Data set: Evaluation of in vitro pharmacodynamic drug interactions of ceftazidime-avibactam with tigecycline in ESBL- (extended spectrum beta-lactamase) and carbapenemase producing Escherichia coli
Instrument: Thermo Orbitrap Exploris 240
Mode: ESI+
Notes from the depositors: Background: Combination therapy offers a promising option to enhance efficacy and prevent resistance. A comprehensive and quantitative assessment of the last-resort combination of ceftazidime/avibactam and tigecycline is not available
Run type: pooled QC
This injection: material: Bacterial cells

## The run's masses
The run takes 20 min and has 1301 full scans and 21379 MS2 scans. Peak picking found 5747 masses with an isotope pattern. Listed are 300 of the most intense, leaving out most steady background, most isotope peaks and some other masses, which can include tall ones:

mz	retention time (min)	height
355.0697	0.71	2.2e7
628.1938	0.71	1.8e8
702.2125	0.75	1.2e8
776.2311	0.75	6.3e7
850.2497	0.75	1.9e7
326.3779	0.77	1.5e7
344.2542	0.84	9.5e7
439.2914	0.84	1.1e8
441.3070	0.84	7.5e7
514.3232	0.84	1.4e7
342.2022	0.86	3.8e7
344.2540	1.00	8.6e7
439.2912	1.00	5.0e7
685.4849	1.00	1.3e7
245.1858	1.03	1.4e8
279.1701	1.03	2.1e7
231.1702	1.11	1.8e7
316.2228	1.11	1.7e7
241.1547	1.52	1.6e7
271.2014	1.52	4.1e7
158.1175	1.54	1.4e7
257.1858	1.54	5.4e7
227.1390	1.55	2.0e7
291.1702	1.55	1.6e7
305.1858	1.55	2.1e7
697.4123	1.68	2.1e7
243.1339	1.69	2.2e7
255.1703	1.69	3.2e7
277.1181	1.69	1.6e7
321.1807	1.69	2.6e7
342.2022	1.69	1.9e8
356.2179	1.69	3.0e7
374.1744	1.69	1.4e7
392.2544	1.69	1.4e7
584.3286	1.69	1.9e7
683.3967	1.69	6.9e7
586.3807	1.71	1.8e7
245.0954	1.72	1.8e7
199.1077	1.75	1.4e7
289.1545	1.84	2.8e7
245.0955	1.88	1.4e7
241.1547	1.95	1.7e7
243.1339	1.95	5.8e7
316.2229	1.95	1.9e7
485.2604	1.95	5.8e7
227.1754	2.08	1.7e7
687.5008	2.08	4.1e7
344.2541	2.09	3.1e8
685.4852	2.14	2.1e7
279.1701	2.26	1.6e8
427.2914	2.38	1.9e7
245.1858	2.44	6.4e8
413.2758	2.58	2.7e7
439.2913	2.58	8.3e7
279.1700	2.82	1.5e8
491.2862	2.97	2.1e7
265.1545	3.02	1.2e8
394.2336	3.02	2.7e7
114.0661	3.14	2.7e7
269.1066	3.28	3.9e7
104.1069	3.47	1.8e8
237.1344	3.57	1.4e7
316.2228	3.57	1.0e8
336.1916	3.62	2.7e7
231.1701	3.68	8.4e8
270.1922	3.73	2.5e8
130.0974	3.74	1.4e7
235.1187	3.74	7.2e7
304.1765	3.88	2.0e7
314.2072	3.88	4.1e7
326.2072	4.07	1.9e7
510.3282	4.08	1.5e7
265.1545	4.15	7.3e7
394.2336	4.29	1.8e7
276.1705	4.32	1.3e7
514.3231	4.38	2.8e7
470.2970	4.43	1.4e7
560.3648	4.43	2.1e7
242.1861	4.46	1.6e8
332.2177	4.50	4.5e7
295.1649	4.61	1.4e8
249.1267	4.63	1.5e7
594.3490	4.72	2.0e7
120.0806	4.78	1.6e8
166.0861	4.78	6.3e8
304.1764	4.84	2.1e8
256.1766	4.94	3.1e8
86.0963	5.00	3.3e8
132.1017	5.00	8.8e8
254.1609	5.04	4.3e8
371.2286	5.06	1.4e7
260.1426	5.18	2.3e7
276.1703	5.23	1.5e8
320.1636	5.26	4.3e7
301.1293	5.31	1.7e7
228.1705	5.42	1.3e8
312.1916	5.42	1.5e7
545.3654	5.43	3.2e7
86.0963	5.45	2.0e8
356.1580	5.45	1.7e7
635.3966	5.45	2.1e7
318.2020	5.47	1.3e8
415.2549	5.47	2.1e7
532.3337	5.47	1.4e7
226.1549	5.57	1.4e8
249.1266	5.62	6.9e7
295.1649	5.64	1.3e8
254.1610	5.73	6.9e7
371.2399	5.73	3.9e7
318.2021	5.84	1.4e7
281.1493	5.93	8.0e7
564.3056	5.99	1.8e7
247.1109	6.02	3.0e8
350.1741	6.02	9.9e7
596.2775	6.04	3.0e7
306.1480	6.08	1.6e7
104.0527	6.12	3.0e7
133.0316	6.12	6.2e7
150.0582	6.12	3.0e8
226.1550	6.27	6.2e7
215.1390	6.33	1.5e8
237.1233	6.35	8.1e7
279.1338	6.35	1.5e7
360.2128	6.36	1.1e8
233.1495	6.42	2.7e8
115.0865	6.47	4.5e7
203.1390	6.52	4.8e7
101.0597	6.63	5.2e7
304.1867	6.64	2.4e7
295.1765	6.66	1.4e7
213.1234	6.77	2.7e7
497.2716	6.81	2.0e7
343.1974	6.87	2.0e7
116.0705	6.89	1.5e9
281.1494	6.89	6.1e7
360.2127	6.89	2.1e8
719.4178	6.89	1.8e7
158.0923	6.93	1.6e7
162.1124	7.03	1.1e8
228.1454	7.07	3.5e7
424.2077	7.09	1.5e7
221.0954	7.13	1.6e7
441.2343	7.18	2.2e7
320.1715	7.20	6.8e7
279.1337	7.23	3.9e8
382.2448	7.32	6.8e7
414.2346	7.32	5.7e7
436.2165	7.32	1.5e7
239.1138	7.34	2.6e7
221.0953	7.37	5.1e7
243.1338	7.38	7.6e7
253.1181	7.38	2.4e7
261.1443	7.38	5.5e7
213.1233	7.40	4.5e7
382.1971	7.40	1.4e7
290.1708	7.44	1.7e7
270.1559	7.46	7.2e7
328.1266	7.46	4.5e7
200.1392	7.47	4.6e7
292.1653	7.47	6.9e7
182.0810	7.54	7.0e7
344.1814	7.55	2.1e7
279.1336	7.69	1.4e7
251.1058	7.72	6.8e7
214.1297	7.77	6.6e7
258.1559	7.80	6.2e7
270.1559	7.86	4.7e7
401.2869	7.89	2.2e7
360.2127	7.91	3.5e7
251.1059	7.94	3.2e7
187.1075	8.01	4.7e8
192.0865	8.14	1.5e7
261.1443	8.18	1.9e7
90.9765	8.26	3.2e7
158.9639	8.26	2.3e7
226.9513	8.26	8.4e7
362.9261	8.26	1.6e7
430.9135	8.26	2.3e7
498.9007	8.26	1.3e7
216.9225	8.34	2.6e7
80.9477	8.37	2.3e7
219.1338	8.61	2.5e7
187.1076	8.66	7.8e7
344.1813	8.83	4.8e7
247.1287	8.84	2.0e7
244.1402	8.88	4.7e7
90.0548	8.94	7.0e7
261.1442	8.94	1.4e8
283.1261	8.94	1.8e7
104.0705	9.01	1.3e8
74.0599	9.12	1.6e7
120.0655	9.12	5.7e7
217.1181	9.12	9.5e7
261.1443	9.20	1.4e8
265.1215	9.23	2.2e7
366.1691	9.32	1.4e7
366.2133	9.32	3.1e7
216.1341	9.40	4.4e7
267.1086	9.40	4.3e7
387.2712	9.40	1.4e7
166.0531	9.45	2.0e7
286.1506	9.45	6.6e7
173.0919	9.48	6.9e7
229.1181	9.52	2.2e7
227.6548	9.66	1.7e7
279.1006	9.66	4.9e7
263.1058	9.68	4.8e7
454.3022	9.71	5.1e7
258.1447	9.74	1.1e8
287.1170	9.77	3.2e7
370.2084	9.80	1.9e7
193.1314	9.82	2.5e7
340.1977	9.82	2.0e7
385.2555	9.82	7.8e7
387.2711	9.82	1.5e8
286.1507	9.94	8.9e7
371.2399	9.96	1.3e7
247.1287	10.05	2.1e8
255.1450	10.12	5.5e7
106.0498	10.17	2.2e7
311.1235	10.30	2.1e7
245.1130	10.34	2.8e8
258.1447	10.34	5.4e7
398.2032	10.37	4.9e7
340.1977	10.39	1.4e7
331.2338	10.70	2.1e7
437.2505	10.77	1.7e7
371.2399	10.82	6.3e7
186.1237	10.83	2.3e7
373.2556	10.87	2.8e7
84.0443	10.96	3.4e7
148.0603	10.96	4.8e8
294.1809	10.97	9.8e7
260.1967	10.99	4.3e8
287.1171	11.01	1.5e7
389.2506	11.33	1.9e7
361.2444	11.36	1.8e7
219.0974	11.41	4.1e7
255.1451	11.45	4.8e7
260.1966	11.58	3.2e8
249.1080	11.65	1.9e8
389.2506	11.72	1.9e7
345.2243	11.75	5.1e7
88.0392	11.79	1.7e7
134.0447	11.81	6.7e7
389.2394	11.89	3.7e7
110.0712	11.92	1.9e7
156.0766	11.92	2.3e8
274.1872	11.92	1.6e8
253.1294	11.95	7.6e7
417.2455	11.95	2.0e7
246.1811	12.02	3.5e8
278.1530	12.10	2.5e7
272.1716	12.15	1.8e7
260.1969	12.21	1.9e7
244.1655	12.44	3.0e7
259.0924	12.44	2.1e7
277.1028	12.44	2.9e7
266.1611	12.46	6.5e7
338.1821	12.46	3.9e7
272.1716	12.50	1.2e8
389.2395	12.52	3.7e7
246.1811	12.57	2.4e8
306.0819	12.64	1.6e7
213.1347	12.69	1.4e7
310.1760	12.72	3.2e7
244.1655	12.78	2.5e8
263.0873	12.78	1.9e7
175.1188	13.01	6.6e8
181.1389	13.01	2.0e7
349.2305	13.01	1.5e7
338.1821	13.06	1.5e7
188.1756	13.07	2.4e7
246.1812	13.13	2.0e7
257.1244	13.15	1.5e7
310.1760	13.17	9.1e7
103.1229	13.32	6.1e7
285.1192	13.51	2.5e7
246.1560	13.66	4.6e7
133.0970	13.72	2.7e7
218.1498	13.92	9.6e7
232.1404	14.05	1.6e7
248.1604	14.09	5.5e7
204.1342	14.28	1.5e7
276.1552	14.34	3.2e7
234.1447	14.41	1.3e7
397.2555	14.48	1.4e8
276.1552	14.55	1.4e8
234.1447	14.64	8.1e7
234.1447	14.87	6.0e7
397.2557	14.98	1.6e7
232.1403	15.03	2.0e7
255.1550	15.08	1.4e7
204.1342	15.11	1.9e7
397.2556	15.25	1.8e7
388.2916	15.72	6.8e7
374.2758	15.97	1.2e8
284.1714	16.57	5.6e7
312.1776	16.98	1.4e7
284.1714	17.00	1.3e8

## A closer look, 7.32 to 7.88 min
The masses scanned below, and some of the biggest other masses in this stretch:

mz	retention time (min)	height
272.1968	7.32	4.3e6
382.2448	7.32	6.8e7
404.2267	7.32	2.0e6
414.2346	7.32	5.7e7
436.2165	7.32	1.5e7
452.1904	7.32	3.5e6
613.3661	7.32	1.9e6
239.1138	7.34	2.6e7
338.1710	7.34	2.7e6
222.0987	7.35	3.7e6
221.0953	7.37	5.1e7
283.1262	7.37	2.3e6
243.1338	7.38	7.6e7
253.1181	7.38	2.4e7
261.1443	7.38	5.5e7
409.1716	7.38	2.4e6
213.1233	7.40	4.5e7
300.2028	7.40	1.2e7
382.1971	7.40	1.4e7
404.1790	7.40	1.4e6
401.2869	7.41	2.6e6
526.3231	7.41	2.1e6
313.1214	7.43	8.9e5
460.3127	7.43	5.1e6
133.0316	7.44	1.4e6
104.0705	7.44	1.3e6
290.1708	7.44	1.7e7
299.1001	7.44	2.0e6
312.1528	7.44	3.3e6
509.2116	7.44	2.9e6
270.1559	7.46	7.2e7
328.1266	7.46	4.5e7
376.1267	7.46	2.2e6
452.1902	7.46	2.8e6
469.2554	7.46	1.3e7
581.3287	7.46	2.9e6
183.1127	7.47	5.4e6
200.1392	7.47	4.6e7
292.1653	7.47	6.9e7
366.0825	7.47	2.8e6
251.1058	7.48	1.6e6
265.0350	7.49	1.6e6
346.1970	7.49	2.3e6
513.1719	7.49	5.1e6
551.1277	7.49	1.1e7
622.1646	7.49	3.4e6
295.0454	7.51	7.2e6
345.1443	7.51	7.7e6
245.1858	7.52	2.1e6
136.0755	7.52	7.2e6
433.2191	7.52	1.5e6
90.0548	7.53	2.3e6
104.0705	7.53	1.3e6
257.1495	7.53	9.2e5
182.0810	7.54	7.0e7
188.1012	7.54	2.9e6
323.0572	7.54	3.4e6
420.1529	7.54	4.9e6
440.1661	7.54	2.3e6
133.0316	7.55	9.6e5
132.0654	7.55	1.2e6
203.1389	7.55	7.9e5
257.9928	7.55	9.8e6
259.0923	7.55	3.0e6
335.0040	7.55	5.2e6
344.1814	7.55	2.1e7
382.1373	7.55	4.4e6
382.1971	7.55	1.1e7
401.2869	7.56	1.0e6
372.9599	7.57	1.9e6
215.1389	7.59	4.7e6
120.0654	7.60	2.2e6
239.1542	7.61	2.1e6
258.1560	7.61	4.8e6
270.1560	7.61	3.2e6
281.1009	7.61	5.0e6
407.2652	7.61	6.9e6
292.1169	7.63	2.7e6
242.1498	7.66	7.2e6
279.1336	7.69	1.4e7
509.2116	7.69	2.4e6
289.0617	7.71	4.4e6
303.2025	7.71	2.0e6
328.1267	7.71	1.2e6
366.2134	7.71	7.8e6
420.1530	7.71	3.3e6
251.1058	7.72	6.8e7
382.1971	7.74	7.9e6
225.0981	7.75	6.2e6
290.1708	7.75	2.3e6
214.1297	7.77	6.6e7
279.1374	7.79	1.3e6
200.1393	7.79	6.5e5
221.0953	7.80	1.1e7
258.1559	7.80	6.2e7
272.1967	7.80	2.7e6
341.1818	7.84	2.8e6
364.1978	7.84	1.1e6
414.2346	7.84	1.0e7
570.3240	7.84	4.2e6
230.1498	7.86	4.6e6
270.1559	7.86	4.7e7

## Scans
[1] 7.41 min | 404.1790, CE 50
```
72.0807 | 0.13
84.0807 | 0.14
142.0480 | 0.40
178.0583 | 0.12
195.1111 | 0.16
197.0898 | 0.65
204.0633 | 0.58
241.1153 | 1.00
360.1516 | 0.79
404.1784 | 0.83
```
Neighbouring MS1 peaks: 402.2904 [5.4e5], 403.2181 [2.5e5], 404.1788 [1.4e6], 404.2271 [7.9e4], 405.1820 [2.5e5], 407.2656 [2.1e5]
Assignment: Ion C18H27N3NaO6+, likely [M+Na]+ of C18H27N3O6; structure open. Confidence 0.99.
Peak formulas, by exact mass: 72.0807 C4H10N+ | 84.0807 C5H10N+ | 142.0480 C4H9NNaO3+ | 178.0583 C6H9N3NaO2+ | 195.1111 C8H16N2NaO2+ | 197.0898 C7H14N2NaO3+ | 204.0633 C9H11NNaO3+ | 241.1153 C9H18N2NaO4+ (C9H9NO2 lost) | 404.1784 C18H27N3NaO6+ precursor
Ranked candidates for C18H27N3O6 [M+Na]+: Thr-Val-Tyr, CC(C)C(NC(=O)C(N)C(C)O)C(=O)NC(Cc1ccc(O)cc1)C(=O)O, p=43% | not listed, p=57%

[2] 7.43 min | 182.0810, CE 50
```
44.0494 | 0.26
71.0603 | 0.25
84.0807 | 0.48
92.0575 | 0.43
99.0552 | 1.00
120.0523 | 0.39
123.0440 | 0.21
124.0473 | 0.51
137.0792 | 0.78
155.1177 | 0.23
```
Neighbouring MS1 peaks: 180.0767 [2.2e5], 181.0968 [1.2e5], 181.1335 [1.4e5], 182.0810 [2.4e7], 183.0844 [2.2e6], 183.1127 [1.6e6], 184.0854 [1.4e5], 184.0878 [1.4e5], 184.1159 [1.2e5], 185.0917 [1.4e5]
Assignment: Composition C9H12NO3+; not identified further. Possibly formed in the source. Much of the strong signal is not assigned to this ion.

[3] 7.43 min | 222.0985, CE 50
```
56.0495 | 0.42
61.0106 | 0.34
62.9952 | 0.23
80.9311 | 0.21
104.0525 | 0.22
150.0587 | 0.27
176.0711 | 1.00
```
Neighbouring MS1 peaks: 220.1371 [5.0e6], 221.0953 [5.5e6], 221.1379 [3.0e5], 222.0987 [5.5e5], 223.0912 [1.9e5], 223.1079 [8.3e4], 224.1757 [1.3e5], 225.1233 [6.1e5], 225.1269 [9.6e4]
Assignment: Ion C8H17N2O3S+, likely [M+H]+ of C8H16N2O3S; structure open. Confidence 0.86. Likely class: Carboxylic acids and derivatives. What was isolated is the M+1 isotope of that ion.

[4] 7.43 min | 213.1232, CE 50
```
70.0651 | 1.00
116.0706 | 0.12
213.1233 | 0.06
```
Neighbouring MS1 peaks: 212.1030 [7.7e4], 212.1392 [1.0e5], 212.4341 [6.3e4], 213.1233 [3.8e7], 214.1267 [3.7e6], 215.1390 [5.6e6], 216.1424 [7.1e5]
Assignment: Tentatively Pro-Pro, O=C(O)C1CCCN1C(=O)C1CCCN1 or a related isomer (C10H16N2O3, [M+H]+). Confidence 0.60.
Peak formulas, by exact mass: 70.0651 C4H8N+ (C6H9NO3 lost) | 116.0706 C5H10NO2+ (C5H7NO lost) | 213.1233 C10H17N2O3+ precursor

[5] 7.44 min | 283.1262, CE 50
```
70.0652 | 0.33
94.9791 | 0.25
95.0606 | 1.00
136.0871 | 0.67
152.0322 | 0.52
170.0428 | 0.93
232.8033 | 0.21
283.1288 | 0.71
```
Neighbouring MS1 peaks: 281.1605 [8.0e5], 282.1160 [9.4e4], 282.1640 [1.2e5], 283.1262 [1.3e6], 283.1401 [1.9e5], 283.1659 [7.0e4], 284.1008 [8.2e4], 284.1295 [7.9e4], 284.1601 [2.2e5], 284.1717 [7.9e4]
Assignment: Fragments with one fitting formula: 136.0871 C7H10N3+, 95.0606 C5H7N2+, 70.0652 C4H8N+. Commonly read as 70.0652 (proline immonium), though other structures fit.

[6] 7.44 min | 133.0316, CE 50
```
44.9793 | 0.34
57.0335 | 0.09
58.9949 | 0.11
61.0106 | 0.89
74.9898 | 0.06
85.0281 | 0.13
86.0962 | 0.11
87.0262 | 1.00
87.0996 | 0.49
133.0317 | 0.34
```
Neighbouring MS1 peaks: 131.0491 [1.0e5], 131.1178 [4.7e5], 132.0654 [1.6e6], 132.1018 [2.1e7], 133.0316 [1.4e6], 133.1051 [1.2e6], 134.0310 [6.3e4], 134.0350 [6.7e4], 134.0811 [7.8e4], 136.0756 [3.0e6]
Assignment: Losses from the precursor: CH2O2 to 87.0262, CH4S to 85.0281. Fragments with one fitting formula: 85.0281 C4H5O2+, 57.0335 C3H5O+.

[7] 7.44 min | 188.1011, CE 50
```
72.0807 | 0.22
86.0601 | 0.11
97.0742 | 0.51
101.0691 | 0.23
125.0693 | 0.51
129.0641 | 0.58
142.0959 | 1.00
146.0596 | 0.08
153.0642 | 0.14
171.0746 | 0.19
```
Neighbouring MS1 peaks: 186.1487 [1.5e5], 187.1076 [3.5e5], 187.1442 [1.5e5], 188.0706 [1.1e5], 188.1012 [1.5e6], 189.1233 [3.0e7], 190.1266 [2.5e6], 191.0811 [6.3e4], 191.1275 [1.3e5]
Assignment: Losses from the precursor: NH3 to 171.0746, H2O + NH3 to 153.0642, CH2O2 to 142.0959. Fragments with one fitting formula: 86.0601 C4H8NO+, 72.0807 C4H10N+.

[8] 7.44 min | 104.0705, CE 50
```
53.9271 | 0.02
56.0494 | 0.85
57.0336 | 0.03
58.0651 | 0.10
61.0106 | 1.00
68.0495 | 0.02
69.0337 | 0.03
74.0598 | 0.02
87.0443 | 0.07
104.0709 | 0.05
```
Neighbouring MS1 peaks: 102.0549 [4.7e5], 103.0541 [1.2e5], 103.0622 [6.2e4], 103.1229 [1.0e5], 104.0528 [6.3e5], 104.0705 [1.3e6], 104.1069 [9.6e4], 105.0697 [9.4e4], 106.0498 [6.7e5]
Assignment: Ion C4H10NO2+, likely [M+H]+ of C4H9NO2; structure open. Much of the strong signal is not assigned to this ion.

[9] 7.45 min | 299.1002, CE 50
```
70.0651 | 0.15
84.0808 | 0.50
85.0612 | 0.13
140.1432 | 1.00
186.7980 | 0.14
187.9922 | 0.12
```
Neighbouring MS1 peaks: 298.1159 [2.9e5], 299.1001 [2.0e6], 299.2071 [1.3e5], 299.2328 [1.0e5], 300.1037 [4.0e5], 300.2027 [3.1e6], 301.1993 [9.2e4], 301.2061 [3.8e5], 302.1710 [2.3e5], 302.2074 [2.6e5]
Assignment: Ion C11H20KN2O5+, likely [M+K]+ of C11H20N2O5; structure open. Another ion of the same compound would help confirm this. Confidence 0.90.
Peak formulas, by exact mass: 70.0651 C4H8N+ | 84.0808 C5H10N+ | 140.1432 C9H18N+ (C2H2KNO5 lost)

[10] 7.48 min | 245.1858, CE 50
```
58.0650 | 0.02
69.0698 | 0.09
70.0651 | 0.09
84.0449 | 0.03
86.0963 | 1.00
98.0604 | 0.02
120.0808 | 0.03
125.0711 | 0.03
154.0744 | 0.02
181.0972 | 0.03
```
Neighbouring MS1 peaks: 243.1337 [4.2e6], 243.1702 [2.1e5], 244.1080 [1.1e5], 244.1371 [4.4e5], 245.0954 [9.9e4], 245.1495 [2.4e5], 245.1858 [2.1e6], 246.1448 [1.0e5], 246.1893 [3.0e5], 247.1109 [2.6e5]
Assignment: Tentatively H-Leu-Ile-OH, CCC(C)C(NC(=O)C(N)CC(C)C)C(=O)O or a related isomer (C12H24N2O3, [M+H]+). Confidence 0.57. Likely class: Carboxylic acids and derivatives.
Peak formulas, by exact mass: 69.0698 C5H9+ (C7H16N2O3 lost) | 70.0651 C4H8N+ (C8H17NO3 lost) | 86.0963 C5H12N+ (C7H13NO3 lost)

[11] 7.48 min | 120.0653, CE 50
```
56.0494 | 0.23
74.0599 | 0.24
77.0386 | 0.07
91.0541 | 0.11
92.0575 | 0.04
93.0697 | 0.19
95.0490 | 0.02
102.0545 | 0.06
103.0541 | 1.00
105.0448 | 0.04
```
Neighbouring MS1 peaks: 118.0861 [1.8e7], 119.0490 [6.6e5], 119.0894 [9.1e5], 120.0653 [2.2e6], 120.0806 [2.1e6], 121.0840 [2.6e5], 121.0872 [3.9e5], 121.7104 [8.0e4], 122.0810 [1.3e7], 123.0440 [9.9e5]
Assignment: Composition C4H10NO3+; not identified further.

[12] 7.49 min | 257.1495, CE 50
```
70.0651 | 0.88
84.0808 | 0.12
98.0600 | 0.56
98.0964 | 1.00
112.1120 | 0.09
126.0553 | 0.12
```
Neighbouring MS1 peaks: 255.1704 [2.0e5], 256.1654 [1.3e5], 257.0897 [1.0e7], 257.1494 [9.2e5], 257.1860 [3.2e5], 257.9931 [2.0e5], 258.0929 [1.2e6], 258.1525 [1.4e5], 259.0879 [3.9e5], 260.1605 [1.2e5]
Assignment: Ion C12H21N2O4+, likely [M+H]+ of C12H20N2O4; structure open. Confidence 0.76. Likely class: Carboxylic acids and derivatives. The spectrum may be mixed.
Peak formulas, by exact mass: 70.0651 C4H8N+ (C8H13NO4 lost) | 84.0808 C5H10N+ (C7H11NO4 lost) | 98.0600 C5H8NO+ (C7H13NO3 lost) | 98.0964 C6H12N+ (C6H9NO4 lost) | 112.1120 C7H14N+ (C5H7NO4 lost) | 126.0553 C6H8NO2+ (C6H13NO2 lost)
Ranked candidates for C12H20N2O4 [M+H]+: CCC(C)C(NC(=O)CN1CCCC1=O)C(=O)O, p=10% | CC(C)CC(NC(=O)C1CCCN1C=O)C(=O)O (in silico), p=6% | CCC(C)C(NC(=O)C1CCCN1C=O)C(=O)O (in silico), p=5% | CC(C)CC(NC(=O)CN1CCCC1=O)C(=O)O, p=3% | not listed, p=76%

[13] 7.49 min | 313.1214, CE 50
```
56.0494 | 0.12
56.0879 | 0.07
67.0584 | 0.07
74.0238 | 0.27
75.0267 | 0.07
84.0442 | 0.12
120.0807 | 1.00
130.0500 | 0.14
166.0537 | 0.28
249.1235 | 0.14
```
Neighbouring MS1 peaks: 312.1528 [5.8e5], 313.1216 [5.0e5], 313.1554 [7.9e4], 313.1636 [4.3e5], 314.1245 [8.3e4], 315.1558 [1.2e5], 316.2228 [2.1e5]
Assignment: Tentatively CS(=O)CCC(NC(=O)C(N)Cc1ccccc1)C(=O)O or a related isomer (C14H20N2O4S, [M+H]+). Confidence 0.52. Likely class: Carboxylic acids and derivatives. The spectrum may be mixed.
Peak formulas, by exact mass: 56.0494 C3H6N+ | 74.0238 C2H4NO2+ | 84.0442 C4H6NO+ | 120.0807 C8H10N+ (C6H11NO4S lost) | 130.0500 C5H8NO3+ (C9H13NOS lost) | 166.0537 C5H12NO3S+ (C9H9NO lost) | 249.1235 C13H17N2O3+ (CH4OS lost)

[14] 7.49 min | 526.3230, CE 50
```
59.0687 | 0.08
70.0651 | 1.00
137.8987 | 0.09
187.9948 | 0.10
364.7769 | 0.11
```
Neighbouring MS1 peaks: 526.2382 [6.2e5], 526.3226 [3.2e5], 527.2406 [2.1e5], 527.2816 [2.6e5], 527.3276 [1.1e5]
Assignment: Ion C25H44N5O7+, likely [M+H]+ of C25H43N5O7; structure open. Confidence 0.93. Likely class: Polypeptides. This scan alone may not settle the call. The spectrum may be mixed.
Peak formulas, by exact mass: 70.0651 C4H8N+

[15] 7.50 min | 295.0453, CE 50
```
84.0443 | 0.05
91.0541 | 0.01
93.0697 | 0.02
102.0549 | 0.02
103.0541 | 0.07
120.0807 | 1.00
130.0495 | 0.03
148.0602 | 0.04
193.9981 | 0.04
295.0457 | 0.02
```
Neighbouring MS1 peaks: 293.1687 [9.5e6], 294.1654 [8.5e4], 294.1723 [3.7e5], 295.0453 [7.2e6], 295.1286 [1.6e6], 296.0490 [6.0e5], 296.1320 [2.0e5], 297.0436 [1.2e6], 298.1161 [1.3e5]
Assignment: Fragments with one fitting formula: 103.0541 C8H7+.

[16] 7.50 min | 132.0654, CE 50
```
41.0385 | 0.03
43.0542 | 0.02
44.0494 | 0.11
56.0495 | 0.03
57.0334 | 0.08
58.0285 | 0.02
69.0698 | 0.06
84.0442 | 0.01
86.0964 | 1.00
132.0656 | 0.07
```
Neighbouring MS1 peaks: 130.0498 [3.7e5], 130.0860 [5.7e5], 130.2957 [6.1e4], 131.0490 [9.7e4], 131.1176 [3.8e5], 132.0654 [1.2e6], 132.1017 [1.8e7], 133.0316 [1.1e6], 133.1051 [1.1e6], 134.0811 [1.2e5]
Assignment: Composition C5H10NO3+; not identified further. Much of the strong signal is not assigned to this ion. The spectrum may be mixed.

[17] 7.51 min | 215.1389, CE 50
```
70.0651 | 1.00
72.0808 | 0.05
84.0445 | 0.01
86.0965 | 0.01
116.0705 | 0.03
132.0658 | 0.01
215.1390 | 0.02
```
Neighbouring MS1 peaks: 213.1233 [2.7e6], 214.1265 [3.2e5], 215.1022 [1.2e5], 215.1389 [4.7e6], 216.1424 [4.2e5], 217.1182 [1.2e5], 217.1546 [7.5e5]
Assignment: Likely H-Pro-Val-OH, CC(C)C(NC(=O)C1CCCN1)C(=O)O or a close isomer (C10H18N2O3, [M+H]+). Confidence 0.78. Likely class: Carboxylic acids and derivatives.
Peak formulas, by exact mass: 70.0651 C4H8N+ (C6H11NO3 lost) | 72.0808 C4H10N+ (C6H9NO3 lost) | 215.1390 C10H19N2O3+ precursor

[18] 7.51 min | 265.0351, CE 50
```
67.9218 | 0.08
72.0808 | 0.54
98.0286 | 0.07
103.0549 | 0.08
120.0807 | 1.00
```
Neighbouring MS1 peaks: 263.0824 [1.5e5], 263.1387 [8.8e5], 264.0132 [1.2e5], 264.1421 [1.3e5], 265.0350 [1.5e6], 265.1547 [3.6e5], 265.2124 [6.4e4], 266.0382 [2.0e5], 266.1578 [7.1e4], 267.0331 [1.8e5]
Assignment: No confident match or formula.

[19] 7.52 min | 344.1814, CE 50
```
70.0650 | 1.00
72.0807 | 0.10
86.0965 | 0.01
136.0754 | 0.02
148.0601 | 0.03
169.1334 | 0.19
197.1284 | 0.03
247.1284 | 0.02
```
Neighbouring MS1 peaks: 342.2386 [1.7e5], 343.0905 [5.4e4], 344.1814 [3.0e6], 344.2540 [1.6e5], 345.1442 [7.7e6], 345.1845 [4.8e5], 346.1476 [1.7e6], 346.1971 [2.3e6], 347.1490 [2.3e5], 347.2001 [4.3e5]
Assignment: Likely Pro-Val-Glu, CC(C)C(NC(=O)C1CCCN1)C(=O)NC(CCC(=O)O)C(=O)O or a close isomer (C15H25N3O6, [M+H]+). Confidence 0.73.
Peak formulas, by exact mass: 70.0650 C4H8N+ | 72.0807 C4H10N+ | 169.1334 C9H17N2O+ (C6H9NO5 lost)

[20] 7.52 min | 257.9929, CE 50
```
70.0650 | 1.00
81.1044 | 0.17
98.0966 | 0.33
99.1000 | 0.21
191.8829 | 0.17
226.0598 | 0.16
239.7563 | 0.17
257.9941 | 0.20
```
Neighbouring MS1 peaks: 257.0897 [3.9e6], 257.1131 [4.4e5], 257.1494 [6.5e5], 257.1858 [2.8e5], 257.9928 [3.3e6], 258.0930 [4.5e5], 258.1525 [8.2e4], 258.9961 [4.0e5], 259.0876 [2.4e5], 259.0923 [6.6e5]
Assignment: No confident match or formula.

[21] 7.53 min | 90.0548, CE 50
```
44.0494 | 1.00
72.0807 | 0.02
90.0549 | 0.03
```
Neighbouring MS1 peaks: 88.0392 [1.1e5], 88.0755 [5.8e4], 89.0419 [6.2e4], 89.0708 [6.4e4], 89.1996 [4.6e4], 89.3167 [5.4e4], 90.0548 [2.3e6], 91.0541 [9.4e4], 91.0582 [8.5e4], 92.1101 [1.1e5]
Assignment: Tentatively Alanine, CC(N)C(=O)O (C3H7NO2, [M+H]+). Confidence 0.51.
Peak formulas, by exact mass: 44.0494 C2H6N+ (CH2O2 lost) | 90.0549 C3H8NO2+ precursor
Ranked candidates for C3H7NO2 [M+H]+: Alanine, CC(N)C(=O)O, p=51% | Sarcosine, CNCC(=O)O, p=13% | not listed, p=36%

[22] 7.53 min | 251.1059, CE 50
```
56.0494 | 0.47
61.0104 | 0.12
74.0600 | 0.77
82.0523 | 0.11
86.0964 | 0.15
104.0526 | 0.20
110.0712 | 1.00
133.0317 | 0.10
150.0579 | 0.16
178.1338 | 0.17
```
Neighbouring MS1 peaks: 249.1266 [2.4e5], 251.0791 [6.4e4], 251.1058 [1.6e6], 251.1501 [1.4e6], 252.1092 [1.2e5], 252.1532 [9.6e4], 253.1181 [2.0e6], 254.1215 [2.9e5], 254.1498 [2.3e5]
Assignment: Likely Thr-Met, CSCCC(NC(=O)C(N)C(C)O)C(=O)O or a close isomer (C9H18N2O4S, [M+H]+). Confidence 0.75. Likely class: Carboxylic acids and derivatives.
Peak formulas, by exact mass: 56.0494 C3H6N+ (C6H13NO4S lost) | 61.0104 C2H5S+ (C7H14N2O4 lost) | 74.0600 C3H8NO+ (C6H11NO3S lost) | 86.0964 C5H12N+ (C4H7NO4S lost) | 104.0526 C4H10NS+ (C5H9NO4 lost) | 133.0317 C5H9O2S+ (C4H10N2O2 lost) | 150.0579 C5H12NO2S+ (C4H7NO2 lost)

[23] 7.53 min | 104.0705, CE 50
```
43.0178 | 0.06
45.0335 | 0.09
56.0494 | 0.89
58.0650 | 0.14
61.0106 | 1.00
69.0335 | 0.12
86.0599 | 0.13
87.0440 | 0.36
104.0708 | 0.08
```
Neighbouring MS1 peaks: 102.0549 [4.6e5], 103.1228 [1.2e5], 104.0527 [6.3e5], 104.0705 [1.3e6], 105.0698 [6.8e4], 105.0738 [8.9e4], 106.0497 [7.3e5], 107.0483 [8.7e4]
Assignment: Ion C4H10NO2+, likely [M+H]+ of C4H9NO2; structure open. Confidence 0.85.
Peak formulas, by exact mass: 43.0178 C2H3O+ (C2H7NO lost) | 45.0335 C2H5O+ (C2H5NO lost) | 56.0494 C3H6N+ (CH4O2 lost) | 58.0650 C3H8N+ (CH2O2 lost) | 69.0335 C4H5O+ (H2O + NH3 lost) | 86.0599 C4H8NO+ (H2O lost) | 87.0440 C4H7O2+ (NH3 lost) | 104.0708 C4H10NO2+ precursor
Ranked candidates for C4H9NO2 [M+H]+: (3-aminooxetan-3-yl)methanol, NC1(CO)COC1, p=11% | not listed, p=89%

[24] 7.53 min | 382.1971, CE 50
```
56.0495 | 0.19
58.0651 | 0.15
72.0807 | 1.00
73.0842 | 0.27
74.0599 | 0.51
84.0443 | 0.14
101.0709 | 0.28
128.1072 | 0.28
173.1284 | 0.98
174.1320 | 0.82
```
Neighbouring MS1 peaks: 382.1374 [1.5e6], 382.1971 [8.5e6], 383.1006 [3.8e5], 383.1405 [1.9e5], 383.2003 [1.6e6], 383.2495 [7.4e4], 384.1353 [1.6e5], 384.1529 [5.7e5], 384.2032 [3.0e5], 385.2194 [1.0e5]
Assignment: Tentatively Thr-Val-Tyr, CC(C)C(NC(=O)C(N)C(C)O)C(=O)NC(Cc1ccc(O)cc1)C(=O)O or a related isomer (C18H27N3O6, [M+H]+). Confidence 0.52.
Peak formulas, by exact mass: 56.0495 C3H6N+ | 58.0651 C3H8N+ | 72.0807 C4H10N+ | 74.0599 C3H8NO+ | 84.0443 C4H6NO+ | 101.0709 C4H9N2O+ | 128.1072 C7H14NO+ | 173.1284 C8H17N2O2+

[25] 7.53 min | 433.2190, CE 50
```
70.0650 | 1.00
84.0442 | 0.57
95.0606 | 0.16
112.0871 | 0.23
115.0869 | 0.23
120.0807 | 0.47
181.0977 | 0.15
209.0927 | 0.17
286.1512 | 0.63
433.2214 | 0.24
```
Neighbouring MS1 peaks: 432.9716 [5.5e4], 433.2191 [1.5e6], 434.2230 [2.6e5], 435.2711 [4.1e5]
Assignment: Ion C20H29N6O5+, likely [M+H]+ of C20H28N6O5; structure open. Confidence 0.87.
Peak formulas, by exact mass: 70.0650 C4H8N+ | 84.0442 C4H6NO+ | 95.0606 C5H7N2+ | 112.0871 C5H10N3+ | 115.0869 C5H11N2O+ | 120.0807 C8H10N+ | 181.0977 C9H13N2O2+ | 209.0927 C10H13N2O3+ | 286.1512 C11H20N5O4+ (C9H9NO lost) | 433.2214 C20H29N6O5+ precursor
Ranked candidates for C20H28N6O5 [M+H]+: N=C(N)NCCCC(NC(=O)C1CCC(=O)N1)C(=O)NC(Cc1ccccc1)C(=O)O (in silico), p=13% | not listed, p=87%

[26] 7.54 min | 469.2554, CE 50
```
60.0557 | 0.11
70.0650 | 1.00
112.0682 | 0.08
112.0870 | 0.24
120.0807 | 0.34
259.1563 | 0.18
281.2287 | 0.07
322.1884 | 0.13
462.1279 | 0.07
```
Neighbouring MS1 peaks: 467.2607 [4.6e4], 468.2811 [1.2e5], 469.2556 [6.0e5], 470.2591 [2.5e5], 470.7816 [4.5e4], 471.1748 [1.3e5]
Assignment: Tentatively Arg-Phe-Phe, NC(N)=NCCCC(N)C(=O)NC(Cc1ccccc1)C(=O)NC(Cc1ccccc1)C(=O)O or a related isomer (C24H32N6O4, [M+H]+). Confidence 0.68. Likely class: Polypeptides.
Peak formulas, by exact mass: 70.0650 C4H8N+ | 112.0870 C5H10N3+ | 120.0807 C8H10N+ | 259.1563 C16H21NO2+• | 322.1884 C17H26N2O4+•

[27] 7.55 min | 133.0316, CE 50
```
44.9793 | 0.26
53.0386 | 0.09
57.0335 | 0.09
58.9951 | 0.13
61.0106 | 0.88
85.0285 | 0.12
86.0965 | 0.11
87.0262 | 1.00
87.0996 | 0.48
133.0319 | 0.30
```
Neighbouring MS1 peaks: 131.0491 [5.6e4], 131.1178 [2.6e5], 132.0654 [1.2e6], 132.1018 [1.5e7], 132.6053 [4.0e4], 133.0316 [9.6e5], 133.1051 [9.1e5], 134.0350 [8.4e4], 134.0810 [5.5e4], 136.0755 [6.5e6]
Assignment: Losses from the precursor: CH2O2 to 87.0262. Fragments with one fitting formula: 85.0285 C4H5O2+, 57.0335 C3H5O+, 53.0386 C4H5+. The spectrum may be mixed.

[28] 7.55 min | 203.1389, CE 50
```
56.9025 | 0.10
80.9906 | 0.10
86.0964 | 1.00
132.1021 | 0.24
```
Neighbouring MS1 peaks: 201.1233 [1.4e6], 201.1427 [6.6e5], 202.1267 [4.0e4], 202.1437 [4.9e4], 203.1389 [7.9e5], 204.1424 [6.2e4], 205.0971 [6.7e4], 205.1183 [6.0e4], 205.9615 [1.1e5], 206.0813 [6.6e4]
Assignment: Ion C9H19N2O3+, likely [M+H]+ of C9H18N2O3; structure open. Confidence 0.85. Likely class: Carboxylic acids and derivatives.
Peak formulas, by exact mass: 86.0964 C5H12N+ (C4H7NO3 lost) | 132.1021 C6H14NO2+ (C3H5NO lost)

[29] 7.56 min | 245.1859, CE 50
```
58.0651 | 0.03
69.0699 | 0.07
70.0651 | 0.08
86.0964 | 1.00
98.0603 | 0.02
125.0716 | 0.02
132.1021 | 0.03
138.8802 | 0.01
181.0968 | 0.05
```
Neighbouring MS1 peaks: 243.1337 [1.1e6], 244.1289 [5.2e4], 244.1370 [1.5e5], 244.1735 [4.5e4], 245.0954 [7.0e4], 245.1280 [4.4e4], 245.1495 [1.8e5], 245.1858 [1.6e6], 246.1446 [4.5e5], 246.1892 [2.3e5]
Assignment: Tentatively H-Leu-Ile-OH, CCC(C)C(NC(=O)C(N)CC(C)C)C(=O)O or a related isomer (C12H24N2O3, [M+H]+). Confidence 0.57. Likely class: Carboxylic acids and derivatives.
Peak formulas, by exact mass: 69.0699 C5H9+ (C7H16N2O3 lost) | 70.0651 C4H8N+ (C8H17NO3 lost) | 86.0964 C5H12N+ (C7H13NO3 lost)

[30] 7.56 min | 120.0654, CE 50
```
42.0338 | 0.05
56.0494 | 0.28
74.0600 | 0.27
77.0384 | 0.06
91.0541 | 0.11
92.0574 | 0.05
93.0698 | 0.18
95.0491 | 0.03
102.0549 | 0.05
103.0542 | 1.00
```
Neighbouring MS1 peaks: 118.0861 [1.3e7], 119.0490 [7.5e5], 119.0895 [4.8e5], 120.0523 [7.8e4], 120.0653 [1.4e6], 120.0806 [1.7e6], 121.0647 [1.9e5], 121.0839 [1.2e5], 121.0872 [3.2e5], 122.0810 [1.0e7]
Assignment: Composition C4H10NO3+; not identified further. The spectrum may be mixed.

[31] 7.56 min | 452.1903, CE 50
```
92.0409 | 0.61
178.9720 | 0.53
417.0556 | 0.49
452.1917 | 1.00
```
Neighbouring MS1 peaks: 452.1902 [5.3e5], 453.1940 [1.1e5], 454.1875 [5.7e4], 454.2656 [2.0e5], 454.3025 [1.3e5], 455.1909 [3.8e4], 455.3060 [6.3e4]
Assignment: Composition C18H31KN5O6+; not identified further. Another ion of the same compound would help confirm this.

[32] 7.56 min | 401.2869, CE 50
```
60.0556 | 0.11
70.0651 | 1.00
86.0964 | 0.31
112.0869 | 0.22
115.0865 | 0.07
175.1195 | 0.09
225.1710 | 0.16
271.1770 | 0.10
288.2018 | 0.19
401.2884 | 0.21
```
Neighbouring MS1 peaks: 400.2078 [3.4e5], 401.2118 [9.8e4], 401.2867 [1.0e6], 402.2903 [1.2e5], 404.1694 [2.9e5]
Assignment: Tentatively Arg-Ile-Ile, CCC(C)C(NC(=O)C(NC(=O)C(N)CCCN=C(N)N)C(C)CC)C(=O)O or a related isomer (C18H36N6O4, [M+H]+). Confidence 0.52. Likely class: Polypeptides.
Peak formulas, by exact mass: 70.0651 C4H8N+ | 86.0964 C5H12N+ | 112.0869 C5H10N3+ | 115.0865 C5H11N2O+ | 175.1195 C6H15N4O2+ | 225.1710 C11H21N4O+ (C7H16N2O3 lost) | 271.1770 C12H23N4O3+ (C6H14N2O lost) | 401.2884 C18H37N6O4+ precursor
Ranked candidates for C18H36N6O4 [M+H]+: Arg-Ile-Ile, CCC(C)C(NC(=O)C(NC(=O)C(N)CCCN=C(N)N)C(C)CC)C(=O)O, p=11% | Arg-Leu-Leu, CC(C)CC(NC(=O)C(CC(C)C)NC(=O)C(N)CCCN=C(N)N)C(=O)O, p=5% | Arg-Leu-Ile, CCC(C)C(NC(=O)C(CC(C)C)NC(=O)C(N)CCCN=C(N)N)C(=O)O, p=4% | not listed, p=80%

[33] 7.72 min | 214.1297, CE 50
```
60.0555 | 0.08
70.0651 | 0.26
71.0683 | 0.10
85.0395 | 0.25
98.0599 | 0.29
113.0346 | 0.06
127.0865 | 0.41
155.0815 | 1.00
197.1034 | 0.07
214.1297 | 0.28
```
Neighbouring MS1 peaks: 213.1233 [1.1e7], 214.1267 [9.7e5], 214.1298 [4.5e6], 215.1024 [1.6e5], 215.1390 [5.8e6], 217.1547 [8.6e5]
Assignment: Composition C8H16N5O2+; not identified further. Confidence 1.00.
Peak formulas, by exact mass: 70.0651 C4H8N+ (C4H8N4O2 lost) | 85.0395 C3H5N2O+ (C5H11N3O lost) | 98.0599 C5H8NO+ (C3H8N4O lost) | 113.0346 C4H5N2O2+ (C4H11N3 lost) | 127.0865 C6H11N2O+ (C2H5N3O lost) | 155.0815 C7H11N2O2+ (CH5N3 lost) | 197.1034 C8H13N4O2+ (NH3 lost) | 214.1297 C8H16N5O2+ precursor

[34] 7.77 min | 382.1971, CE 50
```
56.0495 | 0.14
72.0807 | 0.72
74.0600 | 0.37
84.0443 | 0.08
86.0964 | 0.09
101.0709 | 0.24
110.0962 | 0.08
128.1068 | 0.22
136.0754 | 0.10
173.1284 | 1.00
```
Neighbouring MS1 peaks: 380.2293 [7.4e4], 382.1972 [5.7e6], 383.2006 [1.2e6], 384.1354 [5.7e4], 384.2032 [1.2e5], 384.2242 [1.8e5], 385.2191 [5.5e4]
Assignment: Ion C18H28N3O6+, likely [M+H]+ of C18H27N3O6; structure open. Confidence 1.00.
Peak formulas, by exact mass: 56.0495 C3H6N+ | 72.0807 C4H10N+ | 74.0600 C3H8NO+ | 84.0443 C4H6NO+ | 86.0964 C5H12N+ | 101.0709 C4H9N2O+ | 110.0962 C7H12N+ | 128.1068 C7H14NO+ | 136.0754 C8H10NO+ | 173.1284 C8H17N2O2+
Ranked candidates for C18H27N3O6 [M+H]+: Thr-Val-Tyr, CC(C)C(NC(=O)C(N)C(C)O)C(=O)NC(Cc1ccc(O)cc1)C(=O)O, p=50% | Val-Thr-Tyr, CC(C)C(N)C(=O)NC(C(=O)NC(Cc1ccc(O)cc1)C(=O)O)C(C)O, p=4% | not listed, p=46%

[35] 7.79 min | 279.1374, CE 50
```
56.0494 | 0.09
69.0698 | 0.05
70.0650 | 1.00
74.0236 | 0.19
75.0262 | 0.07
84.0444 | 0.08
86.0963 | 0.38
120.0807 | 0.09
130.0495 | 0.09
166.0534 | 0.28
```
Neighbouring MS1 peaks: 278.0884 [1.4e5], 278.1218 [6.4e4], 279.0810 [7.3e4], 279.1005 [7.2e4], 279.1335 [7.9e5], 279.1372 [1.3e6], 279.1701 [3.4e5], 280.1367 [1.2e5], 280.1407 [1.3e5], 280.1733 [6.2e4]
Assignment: Ion C11H23N2O4S+, likely [M+H]+ of C11H22N2O4S; structure open. Confidence 0.99. Likely class: Carboxylic acids and derivatives.
Peak formulas, by exact mass: 56.0494 C3H6N+ | 69.0698 C5H9+ | 70.0650 C4H8N+ | 74.0236 C2H4NO2+ | 84.0444 C4H6NO+ (C7H17NO3S lost) | 86.0963 C5H12N+ (C6H11NO4S lost) | 120.0807 C8H10N+ | 130.0495 C5H8NO3+ (C6H15NOS lost) | 166.0534 C5H12NO3S+ (C6H11NO lost)
Ranked candidates for C11H22N2O4S [M+H]+: Ile-Met(O), CCC(C)C(N)C(=O)NC(CC[S+](C)[O-])C(=O)O, p=32% | CC(C)CC(N)C(=O)NC(CCS(C)=O)C(=O)O, p=9% | not listed, p=59%

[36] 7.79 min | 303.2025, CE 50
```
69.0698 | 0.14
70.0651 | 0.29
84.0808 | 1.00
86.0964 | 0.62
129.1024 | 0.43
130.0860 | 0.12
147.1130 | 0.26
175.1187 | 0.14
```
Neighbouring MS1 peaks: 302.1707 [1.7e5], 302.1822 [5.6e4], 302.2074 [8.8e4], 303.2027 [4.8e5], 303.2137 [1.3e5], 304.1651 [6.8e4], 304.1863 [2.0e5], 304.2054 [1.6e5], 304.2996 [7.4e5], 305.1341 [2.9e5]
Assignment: Ion C13H27N4O4+, likely [M+H]+ of C13H26N4O4; structure open. Confidence 1.00.
Peak formulas, by exact mass: 69.0698 C5H9+ | 70.0651 C4H8N+ | 84.0808 C5H10N+ | 86.0964 C5H12N+ | 129.1024 C6H13N2O+ (C7H14N2O3 lost) | 130.0860 C6H12NO2+ (C7H15N3O2 lost) | 147.1130 C6H15N2O2+ (C7H12N2O2 lost) | 175.1187 C6H15N4O2+ (C7H12O2 lost)
Ranked candidates for C13H26N4O4 [M+H]+: CCC(C)C(NC(N)=O)C(=O)NC(CCCCN)C(=O)O (in silico), p=17% | not listed, p=83%

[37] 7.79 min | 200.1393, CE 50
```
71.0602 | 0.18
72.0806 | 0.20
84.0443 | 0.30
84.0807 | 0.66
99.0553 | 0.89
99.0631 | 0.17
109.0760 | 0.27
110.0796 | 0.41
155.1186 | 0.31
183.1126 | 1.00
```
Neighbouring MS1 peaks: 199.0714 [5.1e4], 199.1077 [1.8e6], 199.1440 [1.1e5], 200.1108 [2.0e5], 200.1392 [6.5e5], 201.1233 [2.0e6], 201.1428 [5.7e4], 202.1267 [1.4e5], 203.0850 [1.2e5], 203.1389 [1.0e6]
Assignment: Composition C9H18N3O2+; not identified further. Confidence 0.99.
Peak formulas, by exact mass: 71.0602 C3H7N2+ (C6H11NO2 lost) | 72.0806 C4H10N+ (C5H8N2O2 lost) | 84.0443 C4H6NO+ (C5H12N2O lost) | 84.0807 C5H10N+ (C4H8N2O2 lost) | 99.0553 C4H7N2O+ (C5H11NO lost) | 109.0760 C6H9N2+ (C3H9NO2 lost) | 155.1186 C8H15N2O+ (CH3NO lost) | 183.1126 C9H15N2O2+ (NH3 lost)

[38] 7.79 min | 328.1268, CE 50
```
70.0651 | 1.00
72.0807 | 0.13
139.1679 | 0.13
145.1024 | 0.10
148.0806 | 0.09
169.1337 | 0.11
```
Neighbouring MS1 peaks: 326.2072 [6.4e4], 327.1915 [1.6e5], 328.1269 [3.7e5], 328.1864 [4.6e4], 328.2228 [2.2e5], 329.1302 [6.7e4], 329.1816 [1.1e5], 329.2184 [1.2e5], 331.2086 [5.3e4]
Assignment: Ion C12H23KN3O5+, likely [M+K]+ of C12H23N3O5; structure open. Confidence 0.93. Likely class: Carboxylic acids and derivatives. Another ion of the same compound would help confirm this.
Peak formulas, by exact mass: 70.0651 C4H8N+ | 72.0807 C4H10N+ | 169.1337 C9H17N2O+ (C3H6KNO4 lost)

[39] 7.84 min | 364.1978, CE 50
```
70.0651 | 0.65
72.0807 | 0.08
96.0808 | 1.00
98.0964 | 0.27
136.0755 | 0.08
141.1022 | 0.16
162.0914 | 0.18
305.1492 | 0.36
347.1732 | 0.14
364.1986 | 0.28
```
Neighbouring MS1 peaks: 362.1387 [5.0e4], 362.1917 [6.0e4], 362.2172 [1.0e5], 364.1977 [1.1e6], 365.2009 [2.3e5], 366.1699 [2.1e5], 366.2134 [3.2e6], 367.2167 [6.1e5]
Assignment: Ion C17H26N5O4+, likely [M+H]+ of C17H25N5O4; structure open. Confidence 0.85.
Peak formulas, by exact mass: 70.0651 C4H8N+ | 72.0807 C4H10N+ | 96.0808 C6H10N+ | 98.0964 C6H12N+ | 136.0755 C8H10NO+ | 141.1022 C7H13N2O+ | 162.0914 C10H12NO+ | 305.1492 C16H21N2O4+ (CH5N3 lost) | 364.1986 C17H26N5O4+ precursor

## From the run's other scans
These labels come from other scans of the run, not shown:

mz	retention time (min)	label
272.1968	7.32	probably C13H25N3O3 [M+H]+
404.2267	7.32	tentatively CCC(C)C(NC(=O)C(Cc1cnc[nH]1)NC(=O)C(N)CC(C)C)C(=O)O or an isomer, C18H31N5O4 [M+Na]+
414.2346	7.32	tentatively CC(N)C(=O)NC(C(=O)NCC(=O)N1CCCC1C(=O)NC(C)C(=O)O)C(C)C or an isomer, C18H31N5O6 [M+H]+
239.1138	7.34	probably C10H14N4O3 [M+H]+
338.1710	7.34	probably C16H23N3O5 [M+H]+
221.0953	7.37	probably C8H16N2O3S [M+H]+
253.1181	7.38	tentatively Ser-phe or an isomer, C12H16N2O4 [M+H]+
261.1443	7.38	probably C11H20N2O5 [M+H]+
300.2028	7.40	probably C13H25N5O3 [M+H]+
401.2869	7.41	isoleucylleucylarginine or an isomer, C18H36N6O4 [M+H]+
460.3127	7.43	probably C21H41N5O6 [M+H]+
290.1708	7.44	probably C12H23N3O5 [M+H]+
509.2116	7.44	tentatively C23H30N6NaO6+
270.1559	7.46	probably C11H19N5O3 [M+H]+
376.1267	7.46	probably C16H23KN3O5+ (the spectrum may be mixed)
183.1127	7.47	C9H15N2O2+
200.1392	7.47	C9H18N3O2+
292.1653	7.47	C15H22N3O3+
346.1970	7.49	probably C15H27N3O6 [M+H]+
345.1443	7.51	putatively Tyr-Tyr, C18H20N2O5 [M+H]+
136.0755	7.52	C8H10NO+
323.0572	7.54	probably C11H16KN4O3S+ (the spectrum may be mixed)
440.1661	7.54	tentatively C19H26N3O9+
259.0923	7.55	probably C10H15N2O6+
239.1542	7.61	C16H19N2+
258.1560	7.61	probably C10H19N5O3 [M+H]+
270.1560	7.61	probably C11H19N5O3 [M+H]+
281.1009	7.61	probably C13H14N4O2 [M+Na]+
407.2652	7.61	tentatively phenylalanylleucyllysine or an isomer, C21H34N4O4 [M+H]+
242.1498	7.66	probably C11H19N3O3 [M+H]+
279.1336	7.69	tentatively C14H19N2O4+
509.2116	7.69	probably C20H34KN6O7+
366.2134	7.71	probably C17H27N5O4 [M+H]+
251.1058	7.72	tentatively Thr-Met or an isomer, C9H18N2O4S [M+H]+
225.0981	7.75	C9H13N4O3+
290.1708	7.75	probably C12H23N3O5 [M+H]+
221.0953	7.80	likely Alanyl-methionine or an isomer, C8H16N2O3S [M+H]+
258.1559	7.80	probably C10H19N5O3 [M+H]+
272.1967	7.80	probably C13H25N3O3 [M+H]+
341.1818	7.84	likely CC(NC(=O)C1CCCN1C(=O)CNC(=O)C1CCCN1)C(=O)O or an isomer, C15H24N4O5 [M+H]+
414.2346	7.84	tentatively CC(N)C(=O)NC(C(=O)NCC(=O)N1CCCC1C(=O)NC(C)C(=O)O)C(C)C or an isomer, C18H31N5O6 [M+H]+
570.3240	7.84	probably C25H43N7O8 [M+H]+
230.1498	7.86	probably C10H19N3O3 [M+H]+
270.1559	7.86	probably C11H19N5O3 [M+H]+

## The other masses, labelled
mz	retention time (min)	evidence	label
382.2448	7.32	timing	probably [M+H]+ of the molecule that gives 404.2267 (C18H31N5O4)
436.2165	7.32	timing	probably [M+Na]+ of the molecule that gives 414.2346 (C18H31N5O6)
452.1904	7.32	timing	probably [M+K]+ of the molecule that gives 414.2346 (C18H31N5O6)
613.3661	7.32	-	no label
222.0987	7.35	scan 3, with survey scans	probably an isotope peak of 221.0953
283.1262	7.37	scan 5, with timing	probably [M+Na]+ of the molecule that gives 261.1443 (C11H20N2O5)
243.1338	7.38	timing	probably [M+H-H2O]+ of the molecule that gives 261.1443 (C11H20N2O5)
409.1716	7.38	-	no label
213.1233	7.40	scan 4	tentatively Pro-Pro or an isomer, C10H16N2O3 [M+H]+
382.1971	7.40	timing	probably [M+H]+ of the molecule that gives 404.1790 (C18H27N3O6)
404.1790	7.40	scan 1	probably C18H27N3O6 [M+Na]+
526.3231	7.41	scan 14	probably C25H43N5O7 [M+H]+ (the spectrum may be mixed)
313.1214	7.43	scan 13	tentatively CS(=O)CCC(NC(=O)C(N)Cc1ccccc1)C(=O)O or an isomer, C14H20N2O4S [M+H]+ (the spectrum may be mixed)
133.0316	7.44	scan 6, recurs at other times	no label (perhaps background, or a peak's tail)
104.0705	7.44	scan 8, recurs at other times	probably C4H9NO2 [M+H]+ (the spectrum may be mixed) (perhaps background, or a peak's tail)
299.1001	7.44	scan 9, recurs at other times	probably C11H20N2O5 [M+K]+ (perhaps background, or a peak's tail)
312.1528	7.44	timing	probably [M+Na]+ of the molecule that gives 290.1708 (C12H23N3O5)
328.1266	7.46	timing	probably [M+K]+ of the molecule that gives 290.1708 (C12H23N3O5)
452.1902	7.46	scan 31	probably C18H31KN5O6+
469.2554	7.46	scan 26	tentatively Arg-Phe-Phe or an isomer, C24H32N6O4 [M+H]+
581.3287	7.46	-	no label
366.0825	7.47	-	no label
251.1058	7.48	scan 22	likely Thr-Met or an isomer, C9H18N2O4S [M+H]+
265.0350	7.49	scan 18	no label
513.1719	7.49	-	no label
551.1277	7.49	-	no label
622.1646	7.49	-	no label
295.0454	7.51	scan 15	no label
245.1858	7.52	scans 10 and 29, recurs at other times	tentatively H-Leu-Ile-OH or an isomer, C12H24N2O3 [M+H]+ (perhaps background, or a peak's tail)
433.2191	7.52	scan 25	probably C20H28N6O5 [M+H]+
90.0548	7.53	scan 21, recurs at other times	tentatively Alanine, C3H7NO2 [M+H]+ (perhaps background, or a peak's tail)
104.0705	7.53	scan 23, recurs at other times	probably C4H9NO2 [M+H]+ (perhaps background, or a peak's tail)
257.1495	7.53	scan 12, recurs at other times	probably C12H20N2O4 [M+H]+ (the spectrum may be mixed) (perhaps background, or a peak's tail)
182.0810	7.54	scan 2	probably C9H12NO3+ (the spectrum may be mixed)
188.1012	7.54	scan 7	no label
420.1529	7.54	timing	probably [M+K]+ of the molecule that gives 382.1971 (tentatively Thr-Val-Tyr or an isomer)
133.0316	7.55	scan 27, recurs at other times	no label (perhaps background, or a peak's tail)
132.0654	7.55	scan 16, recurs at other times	probably C5H10NO3+ (the spectrum may be mixed) (perhaps background, or a peak's tail)
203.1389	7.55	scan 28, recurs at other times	probably C9H18N2O3 [M+H]+ (perhaps background, or a peak's tail)
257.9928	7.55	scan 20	no label
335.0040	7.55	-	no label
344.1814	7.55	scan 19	likely Pro-Val-Glu or an isomer, C15H25N3O6 [M+H]+
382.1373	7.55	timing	probably [M+K]+ of the molecule that gives 344.1814 (likely Pro-Val-Glu or an isomer)
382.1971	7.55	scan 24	tentatively Thr-Val-Tyr or an isomer, C18H27N3O6 [M+H]+
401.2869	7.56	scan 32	tentatively Arg-Ile-Ile or an isomer, C18H36N6O4 [M+H]+
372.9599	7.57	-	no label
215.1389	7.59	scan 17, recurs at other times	likely H-Pro-Val-OH or an isomer, C10H18N2O3 [M+H]+ (perhaps background, or a peak's tail)
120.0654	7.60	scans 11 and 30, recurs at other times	probably C4H10NO3+ (perhaps background, or a peak's tail)
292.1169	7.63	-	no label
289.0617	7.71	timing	probably [M+K]+ of the molecule that gives 251.1058 (tentatively Thr-Met or an isomer)
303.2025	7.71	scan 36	probably C13H26N4O4 [M+H]+
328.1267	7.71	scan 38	probably C12H23N3O5 [M+K]+
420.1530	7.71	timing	probably [M+K]+ of the molecule that gives 382.1971 (C18H27N3O6)
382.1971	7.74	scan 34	probably C18H27N3O6 [M+H]+
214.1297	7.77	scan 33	C8H16N5O2+
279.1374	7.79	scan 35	probably C11H22N2O4S [M+H]+
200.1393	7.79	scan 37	C9H18N3O2+
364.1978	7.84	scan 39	probably C17H25N5O4 [M+H]+

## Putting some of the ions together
- At 7.32 min, 3 masses probably come from one molecule, tentatively CC(N)C(=O)NC(C(=O)NCC(=O)N1CCCC1C(=O)NC(C)C(=O)O)C(C)C or an isomer (C18H31N5O6): 414.2346 [M+H]+, 436.2165 [M+Na]+ and 452.1904 [M+K]+.
- At 7.32 min, 2 masses probably come from one molecule, tentatively CCC(C)C(NC(=O)C(Cc1cnc[nH]1)NC(=O)C(N)CC(C)C)C(=O)O or an isomer (C18H31N5O4): 404.2267 [M+Na]+ and 382.2448 [M+H]+.
- At 7.38 min, 3 masses probably come from one molecule, C11H20N2O5: 261.1443 [M+H]+, 283.1262 [M+Na]+ and 243.1338 [M+H-H2O]+.
- At 7.40 min, 2 masses probably come from one molecule, C18H27N3O6: 404.1790 [M+Na]+ and 382.1971 [M+H]+.
- At 7.44 min, 3 masses probably come from one molecule, C12H23N3O5: 290.1708 [M+H]+, 312.1528 [M+Na]+ and 328.1266 [M+K]+.
- At 7.55 min, 2 masses probably come from one molecule, likely Pro-Val-Glu or an isomer (C15H25N3O6): 344.1814 [M+H]+ and 382.1373 [M+K]+.
- At 7.55 min, 2 masses probably come from one molecule, tentatively Thr-Val-Tyr or an isomer (C18H27N3O6): 382.1971 [M+H]+ and 420.1529 [M+K]+.
- At 7.72 min, 2 masses probably come from one molecule, tentatively Thr-Met or an isomer (C9H18N2O4S): 251.1058 [M+H]+ and 289.0617 [M+K]+.
- At 7.74 min, 2 masses probably come from one molecule, C18H27N3O6: 382.1971 [M+H]+ and 420.1530 [M+K]+.